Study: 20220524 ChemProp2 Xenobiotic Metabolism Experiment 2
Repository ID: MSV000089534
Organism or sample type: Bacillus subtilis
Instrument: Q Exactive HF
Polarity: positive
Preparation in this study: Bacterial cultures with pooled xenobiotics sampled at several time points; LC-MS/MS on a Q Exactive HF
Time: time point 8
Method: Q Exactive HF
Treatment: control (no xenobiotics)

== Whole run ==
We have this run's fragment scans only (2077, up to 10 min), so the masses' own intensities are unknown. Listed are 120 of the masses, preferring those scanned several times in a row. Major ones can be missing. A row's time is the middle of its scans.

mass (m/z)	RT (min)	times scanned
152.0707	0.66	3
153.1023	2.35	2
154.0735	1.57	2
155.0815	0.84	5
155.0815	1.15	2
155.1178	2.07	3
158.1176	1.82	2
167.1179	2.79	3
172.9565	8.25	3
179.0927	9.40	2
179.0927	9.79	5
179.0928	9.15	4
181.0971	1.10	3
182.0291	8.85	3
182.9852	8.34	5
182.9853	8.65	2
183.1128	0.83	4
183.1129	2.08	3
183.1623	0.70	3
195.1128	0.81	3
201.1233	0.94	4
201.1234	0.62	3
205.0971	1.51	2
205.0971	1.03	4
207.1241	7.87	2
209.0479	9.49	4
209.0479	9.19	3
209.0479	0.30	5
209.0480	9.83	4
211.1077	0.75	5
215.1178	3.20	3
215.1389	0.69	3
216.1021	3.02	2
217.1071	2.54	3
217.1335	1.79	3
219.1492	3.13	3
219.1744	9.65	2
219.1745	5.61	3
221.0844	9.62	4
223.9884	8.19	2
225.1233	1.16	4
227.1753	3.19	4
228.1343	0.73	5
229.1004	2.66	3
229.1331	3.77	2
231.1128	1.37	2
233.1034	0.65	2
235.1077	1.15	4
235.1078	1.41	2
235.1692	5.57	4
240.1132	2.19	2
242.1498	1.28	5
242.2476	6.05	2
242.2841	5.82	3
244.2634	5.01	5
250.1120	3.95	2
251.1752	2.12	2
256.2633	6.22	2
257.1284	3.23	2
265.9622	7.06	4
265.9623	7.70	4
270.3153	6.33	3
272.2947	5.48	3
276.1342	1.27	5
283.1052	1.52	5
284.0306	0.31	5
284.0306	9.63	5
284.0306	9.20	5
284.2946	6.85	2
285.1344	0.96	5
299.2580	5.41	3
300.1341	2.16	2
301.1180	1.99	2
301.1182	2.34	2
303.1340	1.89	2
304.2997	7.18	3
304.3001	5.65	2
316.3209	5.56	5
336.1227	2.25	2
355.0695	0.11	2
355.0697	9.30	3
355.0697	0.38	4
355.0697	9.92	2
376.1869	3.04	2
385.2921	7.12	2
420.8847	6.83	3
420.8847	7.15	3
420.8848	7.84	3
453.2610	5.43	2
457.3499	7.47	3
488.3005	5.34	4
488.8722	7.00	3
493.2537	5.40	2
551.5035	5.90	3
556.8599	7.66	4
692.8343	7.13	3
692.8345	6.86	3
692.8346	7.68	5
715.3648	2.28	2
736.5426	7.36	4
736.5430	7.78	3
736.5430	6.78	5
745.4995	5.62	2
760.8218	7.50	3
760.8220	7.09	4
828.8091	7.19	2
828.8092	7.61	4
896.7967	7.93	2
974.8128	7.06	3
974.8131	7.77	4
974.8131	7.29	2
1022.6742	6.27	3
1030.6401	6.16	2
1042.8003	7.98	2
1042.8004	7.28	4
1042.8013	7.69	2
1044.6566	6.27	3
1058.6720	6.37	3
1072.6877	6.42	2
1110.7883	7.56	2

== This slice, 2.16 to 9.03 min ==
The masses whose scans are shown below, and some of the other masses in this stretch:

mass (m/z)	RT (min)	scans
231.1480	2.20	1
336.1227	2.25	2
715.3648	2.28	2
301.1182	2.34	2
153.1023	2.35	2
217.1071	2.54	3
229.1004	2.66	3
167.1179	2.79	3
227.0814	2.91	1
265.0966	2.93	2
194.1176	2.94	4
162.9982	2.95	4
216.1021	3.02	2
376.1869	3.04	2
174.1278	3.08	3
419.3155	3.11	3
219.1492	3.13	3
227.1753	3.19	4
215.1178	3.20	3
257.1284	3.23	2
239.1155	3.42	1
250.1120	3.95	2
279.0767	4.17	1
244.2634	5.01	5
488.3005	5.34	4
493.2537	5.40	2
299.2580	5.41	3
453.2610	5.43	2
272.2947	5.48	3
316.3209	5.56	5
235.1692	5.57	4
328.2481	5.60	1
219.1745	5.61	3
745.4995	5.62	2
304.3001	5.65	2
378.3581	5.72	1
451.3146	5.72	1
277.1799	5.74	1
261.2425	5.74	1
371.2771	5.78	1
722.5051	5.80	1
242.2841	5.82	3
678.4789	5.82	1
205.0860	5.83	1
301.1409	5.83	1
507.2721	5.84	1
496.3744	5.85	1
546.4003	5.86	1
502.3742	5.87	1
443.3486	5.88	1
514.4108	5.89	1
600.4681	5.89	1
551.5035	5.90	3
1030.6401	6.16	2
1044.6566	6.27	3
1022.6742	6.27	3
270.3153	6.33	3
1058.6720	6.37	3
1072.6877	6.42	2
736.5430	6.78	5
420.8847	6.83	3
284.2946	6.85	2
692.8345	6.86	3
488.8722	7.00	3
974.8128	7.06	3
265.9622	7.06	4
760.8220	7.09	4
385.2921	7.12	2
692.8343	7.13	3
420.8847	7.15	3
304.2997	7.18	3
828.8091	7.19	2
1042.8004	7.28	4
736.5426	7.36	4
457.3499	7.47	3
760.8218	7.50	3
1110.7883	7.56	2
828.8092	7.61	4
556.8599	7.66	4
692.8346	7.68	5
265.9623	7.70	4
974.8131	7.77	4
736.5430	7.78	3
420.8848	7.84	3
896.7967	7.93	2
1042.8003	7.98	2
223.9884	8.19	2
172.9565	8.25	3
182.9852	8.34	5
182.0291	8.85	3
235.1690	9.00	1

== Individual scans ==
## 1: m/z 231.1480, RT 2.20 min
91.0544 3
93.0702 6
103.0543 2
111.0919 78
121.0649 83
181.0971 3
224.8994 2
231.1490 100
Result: Low-mass fragments fit 121.0649 C8H9O+, 111.0919 C6H11N2+, 93.0702 C7H9+.

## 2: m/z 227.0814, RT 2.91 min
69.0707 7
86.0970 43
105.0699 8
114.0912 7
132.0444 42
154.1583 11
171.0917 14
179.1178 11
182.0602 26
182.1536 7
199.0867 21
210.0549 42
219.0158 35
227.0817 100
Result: Ion formula C13H11N2O2+; adduct and structure open. Estimated probability 0.99.
Peaks: 132.0444 C8H6NO+ (loss of C5H5NO); 171.0917 C11H11N2+ (loss of C2O2); 182.0602 C12H8NO+ (loss of CH3NO); 199.0867 C12H11N2O+ (loss of CO); 210.0549 C13H8NO2+ (loss of NH3); 227.0817 C13H11N2O2+ (precursor)

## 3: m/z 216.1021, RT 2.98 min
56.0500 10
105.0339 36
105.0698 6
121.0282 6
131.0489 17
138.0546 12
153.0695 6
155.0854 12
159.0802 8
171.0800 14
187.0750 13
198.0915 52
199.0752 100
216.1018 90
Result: C13H14NO2+; most likely C13H13NO2 as [M+H]+. No structure assigned. Estimated probability 0.79.
Peaks: 56.0500 C3H6N+; 105.0339 C7H5O+; 105.0698 C8H9+; 121.0282 C7H5O2+ (loss of C6H9N); 131.0489 C9H7O+ (loss of C4H7NO); 138.0546 C7H8NO2+ (loss of C6H6); 153.0695 C12H9+ (loss of CH5NO2); 155.0854 C12H11+ (loss of CH3NO2); 159.0802 C11H11O+ (loss of C2H3NO); 171.0800 C12H11O+ (loss of CH3NO); 187.0750 C12H11O2+ (loss of CH3N); 198.0915 C13H12NO+ (loss of H2O); 199.0752 C13H11O2+ (loss of NH3); 216.1018 C13H14NO2+ (precursor)

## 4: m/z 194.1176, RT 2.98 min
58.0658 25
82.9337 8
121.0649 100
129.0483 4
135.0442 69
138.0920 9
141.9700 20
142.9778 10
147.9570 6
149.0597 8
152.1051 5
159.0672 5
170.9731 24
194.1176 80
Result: C11H16NO2+; most likely C11H15NO2 as [M+H]+. No structure assigned. Estimated probability 0.73.
Peaks: 58.0658 C3H8N+; 121.0649 C8H9O+ (loss of C3H7NO); 135.0442 C8H7O2+ (loss of C3H9N); 138.0920 C8H12NO+ (loss of C3H4O); 149.0597 C9H9O2+ (loss of C2H7N); 194.1176 C11H16NO2+ (precursor)

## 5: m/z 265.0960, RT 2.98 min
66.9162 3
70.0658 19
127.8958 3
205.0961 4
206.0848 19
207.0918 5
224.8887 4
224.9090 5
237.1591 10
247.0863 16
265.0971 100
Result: Ion formula C16H13N2O2+; adduct and structure open. A better scan would help confirm this.

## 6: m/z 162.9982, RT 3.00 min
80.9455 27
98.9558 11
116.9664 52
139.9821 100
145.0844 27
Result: Reads as inorganic or metal-containing ion. Estimated probability 0.80.

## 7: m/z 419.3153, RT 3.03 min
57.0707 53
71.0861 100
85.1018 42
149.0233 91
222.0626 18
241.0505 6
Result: C26H43O4+; most likely C26H42O4 as [M+H]+. No structure assigned. Estimated probability 0.97. Class: Benzene and substituted derivatives.
Peaks: 57.0707 C4H9+; 71.0861 C5H11+; 85.1018 C6H13+; 149.0233 C8H5O3+

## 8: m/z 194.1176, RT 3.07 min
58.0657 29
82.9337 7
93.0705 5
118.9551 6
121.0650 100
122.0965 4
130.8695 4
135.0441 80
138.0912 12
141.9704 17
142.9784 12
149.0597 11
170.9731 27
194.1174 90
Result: C11H16NO2+; most likely C11H15NO2 as [M+H]+. No structure assigned. Estimated probability 0.73.
Peaks: 58.0657 C3H8N+; 93.0705 C7H9+; 121.0650 C8H9O+ (loss of C3H7NO); 122.0965 C8H12N+ (loss of C3H4O2); 135.0441 C8H7O2+ (loss of C3H9N); 138.0912 C8H12NO+ (loss of C3H4O); 149.0597 C9H9O2+ (loss of C2H7N); 194.1174 C11H16NO2+ (precursor)

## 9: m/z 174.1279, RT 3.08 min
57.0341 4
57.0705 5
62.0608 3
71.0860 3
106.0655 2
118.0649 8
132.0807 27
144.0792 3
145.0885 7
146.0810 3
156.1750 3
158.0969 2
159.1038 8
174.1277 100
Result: [M+H]+ of C12H15N, probably 2,2,4-Trimethyl-1,2-dihydroquinoline, CC1=CC(C)(C)Nc2ccccc21. Estimated probability 0.75.
Peaks: 57.0705 C4H9+; 71.0860 C5H11+; 106.0655 C7H8N+ (loss of C5H8); 118.0649 C8H8N+ (loss of C4H8); 132.0807 C9H10N+ (loss of C3H6); 145.0885 C10H11N+•; 158.0969 C11H12N+ (loss of CH4); 159.1038 C11H13N+•; 174.1277 C12H16N+ (precursor)
Chance of each structure for C12H15N [M+H]+: 2,2,4-Trimethyl-1,2-dihydroquinoline, CC1=CC(C)(C)Nc2ccccc21: 0.75; something else: 0.25

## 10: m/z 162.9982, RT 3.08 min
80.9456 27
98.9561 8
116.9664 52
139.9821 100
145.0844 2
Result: Reads as inorganic or metal-containing ion. Estimated probability 0.80.

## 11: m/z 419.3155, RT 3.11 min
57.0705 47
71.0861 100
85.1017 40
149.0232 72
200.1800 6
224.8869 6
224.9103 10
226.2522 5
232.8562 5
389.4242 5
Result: C26H43O4+; most likely C26H42O4 as [M+H]+. No structure assigned. Estimated probability 0.96. Class: Benzene and substituted derivatives.
Peaks: 57.0705 C4H9+; 71.0861 C5H11+; 85.1017 C6H13+; 149.0232 C8H5O3+

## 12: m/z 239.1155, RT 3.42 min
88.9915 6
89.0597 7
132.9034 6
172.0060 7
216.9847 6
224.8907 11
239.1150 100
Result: Ion formula C13H16N2NaO+; adduct and structure open. Another ion of the same compound would help confirm this.

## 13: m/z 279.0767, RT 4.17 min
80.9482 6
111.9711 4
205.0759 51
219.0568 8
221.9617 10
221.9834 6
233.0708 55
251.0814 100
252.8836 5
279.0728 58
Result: Neutral losses: CO to 251.0814, CH2O2 to 233.0708, C2H2O3 to 205.0759. Formula candidates: C16H11N2O3+, score 0.85. Top candidate: [M+H]+ of C16H10N2O3. Assuming C16H11N2O3+: assigned product ions: 251.0814 C15H11N2O2+, 233.0708 C15H9N2O+, 205.0759 C14H9N2+.

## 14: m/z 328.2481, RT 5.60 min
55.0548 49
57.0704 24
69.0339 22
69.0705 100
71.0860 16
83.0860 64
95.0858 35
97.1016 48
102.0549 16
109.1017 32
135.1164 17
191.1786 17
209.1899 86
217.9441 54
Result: C18H34NO4+; most likely C18H33NO4 as [M+H]+. No structure assigned. Estimated probability 0.73.
Peaks: 55.0548 C4H7+; 57.0704 C4H9+; 69.0339 C4H5O+; 69.0705 C5H9+; 71.0860 C5H11+; 83.0860 C6H11+; 95.0858 C7H11+; 97.1016 C7H13+; 102.0549 C4H8NO2+; 109.1017 C8H13+; 135.1164 C10H15+; 191.1786 C14H23+; 209.1899 C14H25O+

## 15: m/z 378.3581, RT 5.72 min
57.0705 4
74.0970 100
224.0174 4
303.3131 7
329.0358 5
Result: Tentative composition C21H48NO4+. Another ion of the same compound would help confirm this. Estimated probability 0.79.
Peaks: 57.0705 C4H9+; 74.0970 C4H12N+

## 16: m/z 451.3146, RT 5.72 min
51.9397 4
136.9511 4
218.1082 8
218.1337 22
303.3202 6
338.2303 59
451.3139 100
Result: C23H44N2NaO5+; most likely C23H44N2O5 as [M+Na]+. No structure assigned. Another ion of the same compound would help confirm this. Estimated probability 0.90.
Peaks: 338.2303 C17H33NNaO4+; 451.3139 C23H44N2NaO5+ (precursor)

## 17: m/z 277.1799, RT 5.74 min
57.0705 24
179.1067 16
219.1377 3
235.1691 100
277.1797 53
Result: Tentatively (2,6-ditert-butyl-4-formylphenyl) acetate, CC(=O)Oc1c(C(C)(C)C)cc(C=O)cc1C(C)(C)C or a related isomer (C17H24O3, [M+H]+). Estimated probability 0.51.
Peaks: 57.0705 C4H9+; 179.1067 C11H15O2+ (loss of C6H10O); 235.1691 C15H23O2+ (loss of C2H2O); 277.1797 C17H25O3+ (precursor)
Chance of each structure for C17H24O3 [M+H]+: (2,6-ditert-butyl-4-formylphenyl) acetate, CC(=O)Oc1c(C(C)(C)C)cc(C=O)cc1C(C)(C)C: 0.31; (2,4-ditert-butyl-6-formylphenyl) acetate, CC(=O)Oc1c(C=O)cc(C(C)(C)C)cc1C(C)(C)C: 0.05; (3,6-ditert-butyl-2-formylphenyl) acetate, CC(=O)Oc1c(C(C)(C)C)ccc(C(C)(C)C)c1C=O: 0.03; CC(=O)OC=C1C=C(C(C)(C)C)C(=O)C(C(C)(C)C)=C1: 0.03; something else: 0.58

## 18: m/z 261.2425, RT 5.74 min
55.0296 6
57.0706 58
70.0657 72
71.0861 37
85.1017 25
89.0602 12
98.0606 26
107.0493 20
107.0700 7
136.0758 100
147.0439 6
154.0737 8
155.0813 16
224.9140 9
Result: Low-mass fragments fit 107.0700 C4H11O3+, 89.0602 C4H9O2+, 85.1017 C6H13+, 55.0296 C2H3N2+.

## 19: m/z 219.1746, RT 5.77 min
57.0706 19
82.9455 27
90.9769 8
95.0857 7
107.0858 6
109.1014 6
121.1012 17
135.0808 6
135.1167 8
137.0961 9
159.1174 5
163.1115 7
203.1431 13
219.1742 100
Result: Ion formula C15H23O+; adduct and structure open. Estimated probability 0.98.
Peaks: 57.0706 C4H9+; 95.0857 C7H11+; 107.0858 C8H11+; 109.1014 C8H13+; 121.1012 C9H13+ (loss of C6H10O); 135.0808 C9H11O+ (loss of C6H12); 135.1167 C10H15+ (loss of C5H8O); 137.0961 C9H13O+ (loss of C6H10); 159.1174 C12H15+ (loss of C3H8O); 163.1115 C11H15O+ (loss of C4H8); 203.1431 C14H19O+ (loss of CH4); 219.1742 C15H23O+ (precursor)

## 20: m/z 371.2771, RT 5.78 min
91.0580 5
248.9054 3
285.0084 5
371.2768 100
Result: Reads as siloxane background ion. A better scan would help confirm this. Estimated probability 0.93.

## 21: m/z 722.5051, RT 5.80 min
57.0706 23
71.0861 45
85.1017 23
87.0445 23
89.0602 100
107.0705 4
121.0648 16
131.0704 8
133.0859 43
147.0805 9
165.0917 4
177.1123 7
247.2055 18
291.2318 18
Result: Tentatively CCCCCCCCCc1ccc(OCCOCCOCCOCCOCCOCCOCCOCCOCCOCCOCCO)cc1 or a related isomer (C37H68O12, [M+NH4]+). Estimated probability 0.53. Class: Phenol ethers.
Peaks: 57.0706 C4H9+; 71.0861 C5H11+; 85.1017 C6H13+; 87.0445 C4H7O2+; 89.0602 C4H9O2+; 107.0705 C4H11O3+; 121.0648 C8H9O+; 131.0704 C6H11O3+; 133.0859 C6H13O3+; 147.0805 C10H11O+; 165.0917 C10H13O2+; 177.1123 C8H17O4+; 247.2055 C17H27O+; 291.2318 C19H31O2+
Chance of each structure for C37H68O12 [M+NH4]+: CCCCCCCCCc1ccc(OCCOCCOCCOCCOCCOCCOCCOCCOCCOCCOCCO)cc1: 0.37; CCCCCCC(C)(C)c1ccc(OCCOCCOCCOCCOCCOCCOCCOCCOCCOCCOCCO)cc1: 0.11; CCC(C)CCC(CC)c1ccc(OCCOCCOCCOCCOCCOCCOCCOCCOCCOCCOCCO)cc1: 0.06; something else: 0.46

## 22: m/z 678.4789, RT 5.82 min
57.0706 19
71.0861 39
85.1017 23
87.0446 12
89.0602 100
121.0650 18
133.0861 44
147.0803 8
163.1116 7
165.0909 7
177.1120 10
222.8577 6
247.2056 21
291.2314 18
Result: C35H68NO11+; most likely C35H64O11 as [M+NH4]+. No structure assigned. Estimated probability 0.99. Class: Phenol ethers.
Peaks: 57.0706 C4H9+; 71.0861 C5H11+; 85.1017 C6H13+; 87.0446 C4H7O2+; 89.0602 C4H9O2+; 121.0650 C8H9O+; 133.0861 C6H13O3+; 147.0803 C10H11O+; 163.1116 C11H15O+; 165.0909 C10H13O2+; 177.1120 C8H17O4+; 247.2056 C17H27O+; 291.2314 C19H31O2+
Chance of each structure for C35H64O11 [M+NH4]+: CCCCCCCCCc1ccc(OCCOCCOCCOCCOCCOCCOCCOCCOCCOCCO)cc1: 0.29; CCCCCCC(C)(C)c1ccc(OCCOCCOCCOCCOCCOCCOCCOCCOCCOCCO)cc1: 0.14; CC(C)C(C)CC(C)(C)c1ccc(OCCOCCOCCOCCOCCOCCOCCOCCOCCOCCO)cc1: 0.06; CC(C)CCCCCCc1ccc(OCCOCCOCCOCCOCCOCCOCCOCCOCCOCCO)cc1: 0.03; something else: 0.48

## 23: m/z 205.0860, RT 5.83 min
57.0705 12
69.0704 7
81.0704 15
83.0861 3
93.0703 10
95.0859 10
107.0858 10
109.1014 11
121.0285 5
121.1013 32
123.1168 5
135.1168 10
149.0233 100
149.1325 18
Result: [M+H-H2O]+ of C12H14O4; best candidate, uncertain: Monobutyl phthalate, CCCCOC(=O)c1ccccc1C(=O)O. Estimated probability 0.56. Class: Benzene and substituted derivatives.
Peaks: 57.0705 C4H9+; 69.0704 C5H9+; 81.0704 C6H9+; 93.0703 C7H9+; 107.0858 C8H11+ (loss of C4H2O3); 121.0285 C7H5O2+ (loss of C5H8O); 121.1013 C9H13+ (loss of C3O3); 149.0233 C8H5O3+ (loss of C4H8)
Chance of each structure for C12H14O4 [M+H-H2O]+: Monobutyl phthalate, CCCCOC(=O)c1ccccc1C(=O)O: 0.56; something else: 0.44

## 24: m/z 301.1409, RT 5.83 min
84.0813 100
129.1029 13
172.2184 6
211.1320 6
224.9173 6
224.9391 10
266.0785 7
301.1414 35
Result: Low-mass fragments fit 84.0813 C5H10N+. Possible markers: 84.0813 (lysine or pipecolate immonium).

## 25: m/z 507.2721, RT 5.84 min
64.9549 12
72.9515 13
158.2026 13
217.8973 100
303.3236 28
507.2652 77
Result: Ion formula C29H40NaO6+; adduct and structure open. Another ion of the same compound would help confirm this.

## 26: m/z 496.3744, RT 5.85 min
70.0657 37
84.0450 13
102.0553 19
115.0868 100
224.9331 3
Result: Tentative composition C27H50N3O5+. Estimated probability 0.62.
Peaks: 70.0657 C4H8N+; 84.0450 C4H6NO+; 102.0553 C4H8NO2+; 115.0868 C5H11N2O+

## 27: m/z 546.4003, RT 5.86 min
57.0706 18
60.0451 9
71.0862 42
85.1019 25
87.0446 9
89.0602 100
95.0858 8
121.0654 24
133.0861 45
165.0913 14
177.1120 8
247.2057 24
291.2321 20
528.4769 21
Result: [M+NH4]+ of C29H52O8; best candidate, uncertain: CCCCCCCCCc1ccc(OCCOCCOCCOCCOCCOCCOCCO)cc1. Estimated probability 0.52. Class: Phenol ethers.
Peaks: 57.0706 C4H9+; 71.0862 C5H11+; 85.1019 C6H13+; 87.0446 C4H7O2+; 95.0858 C7H11+; 121.0654 C8H9O+; 165.0913 C10H13O2+; 247.2057 C17H27O+; 291.2321 C19H31O2+
Chance of each structure for C29H52O8 [M+NH4]+: CCCCCCCCCc1ccc(OCCOCCOCCOCCOCCOCCOCCO)cc1: 0.52; CCCCCCC(C)(C)c1ccc(OCCOCCOCCOCCOCCOCCOCCO)cc1: 0.09; CCC(C)CCC(CC)c1ccc(OCCOCCOCCOCCOCCOCCOCCO)cc1: 0.04; something else: 0.35

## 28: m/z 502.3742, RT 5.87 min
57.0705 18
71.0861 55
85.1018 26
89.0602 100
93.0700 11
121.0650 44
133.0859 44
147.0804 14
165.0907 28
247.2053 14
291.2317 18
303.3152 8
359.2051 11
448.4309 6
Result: Tentatively CCCCCCCCCc1ccc(OCCOCCOCCOCCOCCOCCO)cc1 or a related isomer (C27H48O7, [M+NH4]+). Estimated probability 0.52. Class: Phenol ethers.
Peaks: 57.0705 C4H9+; 71.0861 C5H11+; 85.1018 C6H13+; 93.0700 C7H9+; 121.0650 C8H9O+; 147.0804 C10H11O+; 165.0907 C10H13O2+; 247.2053 C17H27O+
Chance of each structure for C27H48O7 [M+NH4]+: CCCCCCCCCc1ccc(OCCOCCOCCOCCOCCOCCO)cc1: 0.41; CCCCCCC(C)(C)c1ccc(OCCOCCOCCOCCOCCOCCO)cc1: 0.15; CCCCCCCCCc1ccccc1OCCOCCOCCOCCOCCOCCO: 0.05; something else: 0.39

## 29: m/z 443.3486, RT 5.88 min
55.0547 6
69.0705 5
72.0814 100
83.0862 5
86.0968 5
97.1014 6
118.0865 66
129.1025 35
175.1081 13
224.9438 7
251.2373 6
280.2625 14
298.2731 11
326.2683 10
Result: Low-mass fragments fit 129.1025 C6H13N2O+, 118.0865 C5H12NO2+, 97.1014 C7H13+, 86.0968 C5H12N+, 55.0547 C4H7+.

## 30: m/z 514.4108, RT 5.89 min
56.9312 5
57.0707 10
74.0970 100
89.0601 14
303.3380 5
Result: Tentative composition C26H58NO8+. The selected precursor is its M+2 isotope peak. Estimated probability 0.61.

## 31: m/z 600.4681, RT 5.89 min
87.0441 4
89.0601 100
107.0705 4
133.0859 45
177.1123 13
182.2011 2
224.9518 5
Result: Likely Polidocanol, CCCCCCCCCCCCOCCOCCOCCOCCOCCOCCOCCOCCOCCO or a close isomer (C30H62O10, [M+NH4]+). Estimated probability 0.88. Class: Organooxygen compounds.
Peaks: 87.0441 C4H7O2+; 89.0601 C4H9O2+; 107.0705 C4H11O3+; 133.0859 C6H13O3+; 177.1123 C8H17O4+

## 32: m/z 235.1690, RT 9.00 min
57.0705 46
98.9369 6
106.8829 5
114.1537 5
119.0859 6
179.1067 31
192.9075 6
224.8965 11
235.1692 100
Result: [M+H]+ of C15H22O2; best candidate, uncertain: 3,5-Ditert-butyl-4-hydroxybenzaldehyde, CC(C)(C)c1cc(C=O)cc(C(C)(C)C)c1O. Estimated probability 0.61.
Peaks: 57.0705 C4H9+; 119.0859 C9H11+; 179.1067 C11H15O2+ (loss of C4H8); 235.1692 C15H23O2+ (precursor)
Chance of each structure for C15H22O2 [M+H]+: 3,5-Ditert-butyl-4-hydroxybenzaldehyde, CC(C)(C)c1cc(C=O)cc(C(C)(C)C)c1O: 0.61; 3,5-Di-tert-butylsalicylaldehyde, CC(C)(C)c1cc(C=O)c(O)c(C(C)(C)C)c1: 0.17; something else: 0.22

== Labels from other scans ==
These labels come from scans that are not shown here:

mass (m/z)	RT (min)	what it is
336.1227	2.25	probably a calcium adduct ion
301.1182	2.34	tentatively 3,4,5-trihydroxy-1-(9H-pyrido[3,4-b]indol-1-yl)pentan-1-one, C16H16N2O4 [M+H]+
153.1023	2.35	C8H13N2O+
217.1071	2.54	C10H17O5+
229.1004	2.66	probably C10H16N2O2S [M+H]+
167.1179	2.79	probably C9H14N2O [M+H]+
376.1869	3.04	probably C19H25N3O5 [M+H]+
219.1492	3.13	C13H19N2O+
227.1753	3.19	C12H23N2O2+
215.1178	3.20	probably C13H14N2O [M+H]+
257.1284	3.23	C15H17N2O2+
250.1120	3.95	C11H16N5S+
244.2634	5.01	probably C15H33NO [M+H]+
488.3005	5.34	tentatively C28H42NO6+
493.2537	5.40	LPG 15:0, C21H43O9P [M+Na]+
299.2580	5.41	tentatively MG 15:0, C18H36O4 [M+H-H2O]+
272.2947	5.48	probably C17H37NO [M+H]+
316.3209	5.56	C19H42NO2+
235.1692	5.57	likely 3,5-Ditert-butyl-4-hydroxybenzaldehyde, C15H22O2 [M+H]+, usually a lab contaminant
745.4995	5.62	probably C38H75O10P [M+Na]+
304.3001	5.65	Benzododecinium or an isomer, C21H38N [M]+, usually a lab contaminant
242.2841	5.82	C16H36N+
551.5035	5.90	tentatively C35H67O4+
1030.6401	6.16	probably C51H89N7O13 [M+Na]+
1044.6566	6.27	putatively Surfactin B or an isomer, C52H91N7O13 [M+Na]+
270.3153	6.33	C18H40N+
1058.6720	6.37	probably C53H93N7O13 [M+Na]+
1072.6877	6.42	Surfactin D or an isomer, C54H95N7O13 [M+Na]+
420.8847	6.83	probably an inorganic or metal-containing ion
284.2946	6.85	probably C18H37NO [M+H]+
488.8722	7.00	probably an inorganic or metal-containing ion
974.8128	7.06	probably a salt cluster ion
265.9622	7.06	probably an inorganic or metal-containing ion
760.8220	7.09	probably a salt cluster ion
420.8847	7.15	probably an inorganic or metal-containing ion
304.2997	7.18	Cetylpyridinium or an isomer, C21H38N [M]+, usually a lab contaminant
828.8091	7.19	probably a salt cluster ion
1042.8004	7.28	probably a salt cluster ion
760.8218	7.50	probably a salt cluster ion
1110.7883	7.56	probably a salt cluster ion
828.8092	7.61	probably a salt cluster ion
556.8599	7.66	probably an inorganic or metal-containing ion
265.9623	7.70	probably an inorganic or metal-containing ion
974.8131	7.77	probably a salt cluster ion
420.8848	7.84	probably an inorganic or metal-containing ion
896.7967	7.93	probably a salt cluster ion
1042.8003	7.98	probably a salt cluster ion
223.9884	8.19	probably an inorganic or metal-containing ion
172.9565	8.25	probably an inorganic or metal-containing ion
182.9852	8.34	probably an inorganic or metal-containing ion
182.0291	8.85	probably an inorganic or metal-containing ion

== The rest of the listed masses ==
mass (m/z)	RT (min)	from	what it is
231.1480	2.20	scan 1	not assigned
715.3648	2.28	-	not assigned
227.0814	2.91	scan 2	C13H11N2O2+
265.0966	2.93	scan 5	probably C16H13N2O2+
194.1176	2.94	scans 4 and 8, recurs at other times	probably C11H15NO2 [M+H]+ (perhaps background, or a peak's tail)
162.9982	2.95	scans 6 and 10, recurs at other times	probably an inorganic or metal-containing ion (perhaps background, or a peak's tail)
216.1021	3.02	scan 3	probably C13H13NO2 [M+H]+
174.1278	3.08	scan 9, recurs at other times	likely 2,2,4-Trimethyl-1,2-dihydroquinoline, C12H15N [M+H]+, usually a lab contaminant (perhaps background, or a peak's tail)
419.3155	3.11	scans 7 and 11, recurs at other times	probably C26H42O4 [M+H]+ (perhaps background, or a peak's tail)
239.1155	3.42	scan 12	probably C13H16N2NaO+
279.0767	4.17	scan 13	not assigned
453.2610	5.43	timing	probably [M+H-H2O]+ of the molecule that gives 493.2537 (LPG 15:0)
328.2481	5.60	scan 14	probably C18H33NO4 [M+H]+
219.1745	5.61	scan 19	C15H23O+
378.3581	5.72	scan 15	tentatively C21H48NO4+
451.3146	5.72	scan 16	probably C23H44N2O5 [M+Na]+
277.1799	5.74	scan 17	tentatively (2,6-ditert-butyl-4-formylphenyl) acetate or an isomer, C17H24O3 [M+H]+, usually a lab contaminant
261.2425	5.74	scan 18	not assigned
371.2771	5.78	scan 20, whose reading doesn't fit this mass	not assigned
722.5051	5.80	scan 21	tentatively CCCCCCCCCc1ccc(OCCOCCOCCOCCOCCOCCOCCOCCOCCOCCOCCO)cc1 or an isomer, C37H68O12 [M+NH4]+, usually a lab contaminant
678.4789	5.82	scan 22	probably C35H64O11 [M+NH4]+, in a PEG-type series, so probably a contaminant
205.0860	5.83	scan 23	tentatively Monobutyl phthalate, C12H14O4 [M+H-H2O]+, usually a lab contaminant
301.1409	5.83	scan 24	not assigned
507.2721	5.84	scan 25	probably C29H40NaO6+
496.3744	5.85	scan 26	tentatively C27H50N3O5+
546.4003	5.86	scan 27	tentatively CCCCCCCCCc1ccc(OCCOCCOCCOCCOCCOCCOCCO)cc1, C29H52O8 [M+NH4]+, usually a lab contaminant
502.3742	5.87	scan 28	tentatively CCCCCCCCCc1ccc(OCCOCCOCCOCCOCCOCCO)cc1 or an isomer, C27H48O7 [M+NH4]+, usually a lab contaminant
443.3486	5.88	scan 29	not assigned
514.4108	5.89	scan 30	perhaps an isotope peak of C26H58NO8+
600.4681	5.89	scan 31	likely Polidocanol or an isomer, C30H62O10 [M+NH4]+, usually a lab contaminant
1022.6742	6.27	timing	probably [M+H]+ of the molecule that gives 1044.6566 (putatively Surfactin B or an isomer)
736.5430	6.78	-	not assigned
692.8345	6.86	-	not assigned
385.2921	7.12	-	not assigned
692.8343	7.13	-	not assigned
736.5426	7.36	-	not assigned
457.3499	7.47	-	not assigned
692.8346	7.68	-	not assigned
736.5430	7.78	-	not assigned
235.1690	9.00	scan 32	tentatively 3,5-Ditert-butyl-4-hydroxybenzaldehyde, C15H22O2 [M+H]+, usually a lab contaminant

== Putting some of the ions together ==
- At 5.40 min, 2 masses probably come from one molecule, LPG 15:0 (C21H43O9P): 493.2537 [M+Na]+ and 453.2610 [M+H-H2O]+.
- At 6.27 min, 2 masses probably come from one molecule, putatively Surfactin B or an isomer (C52H91N7O13): 1044.6566 [M+Na]+ and 1022.6742 [M+H]+.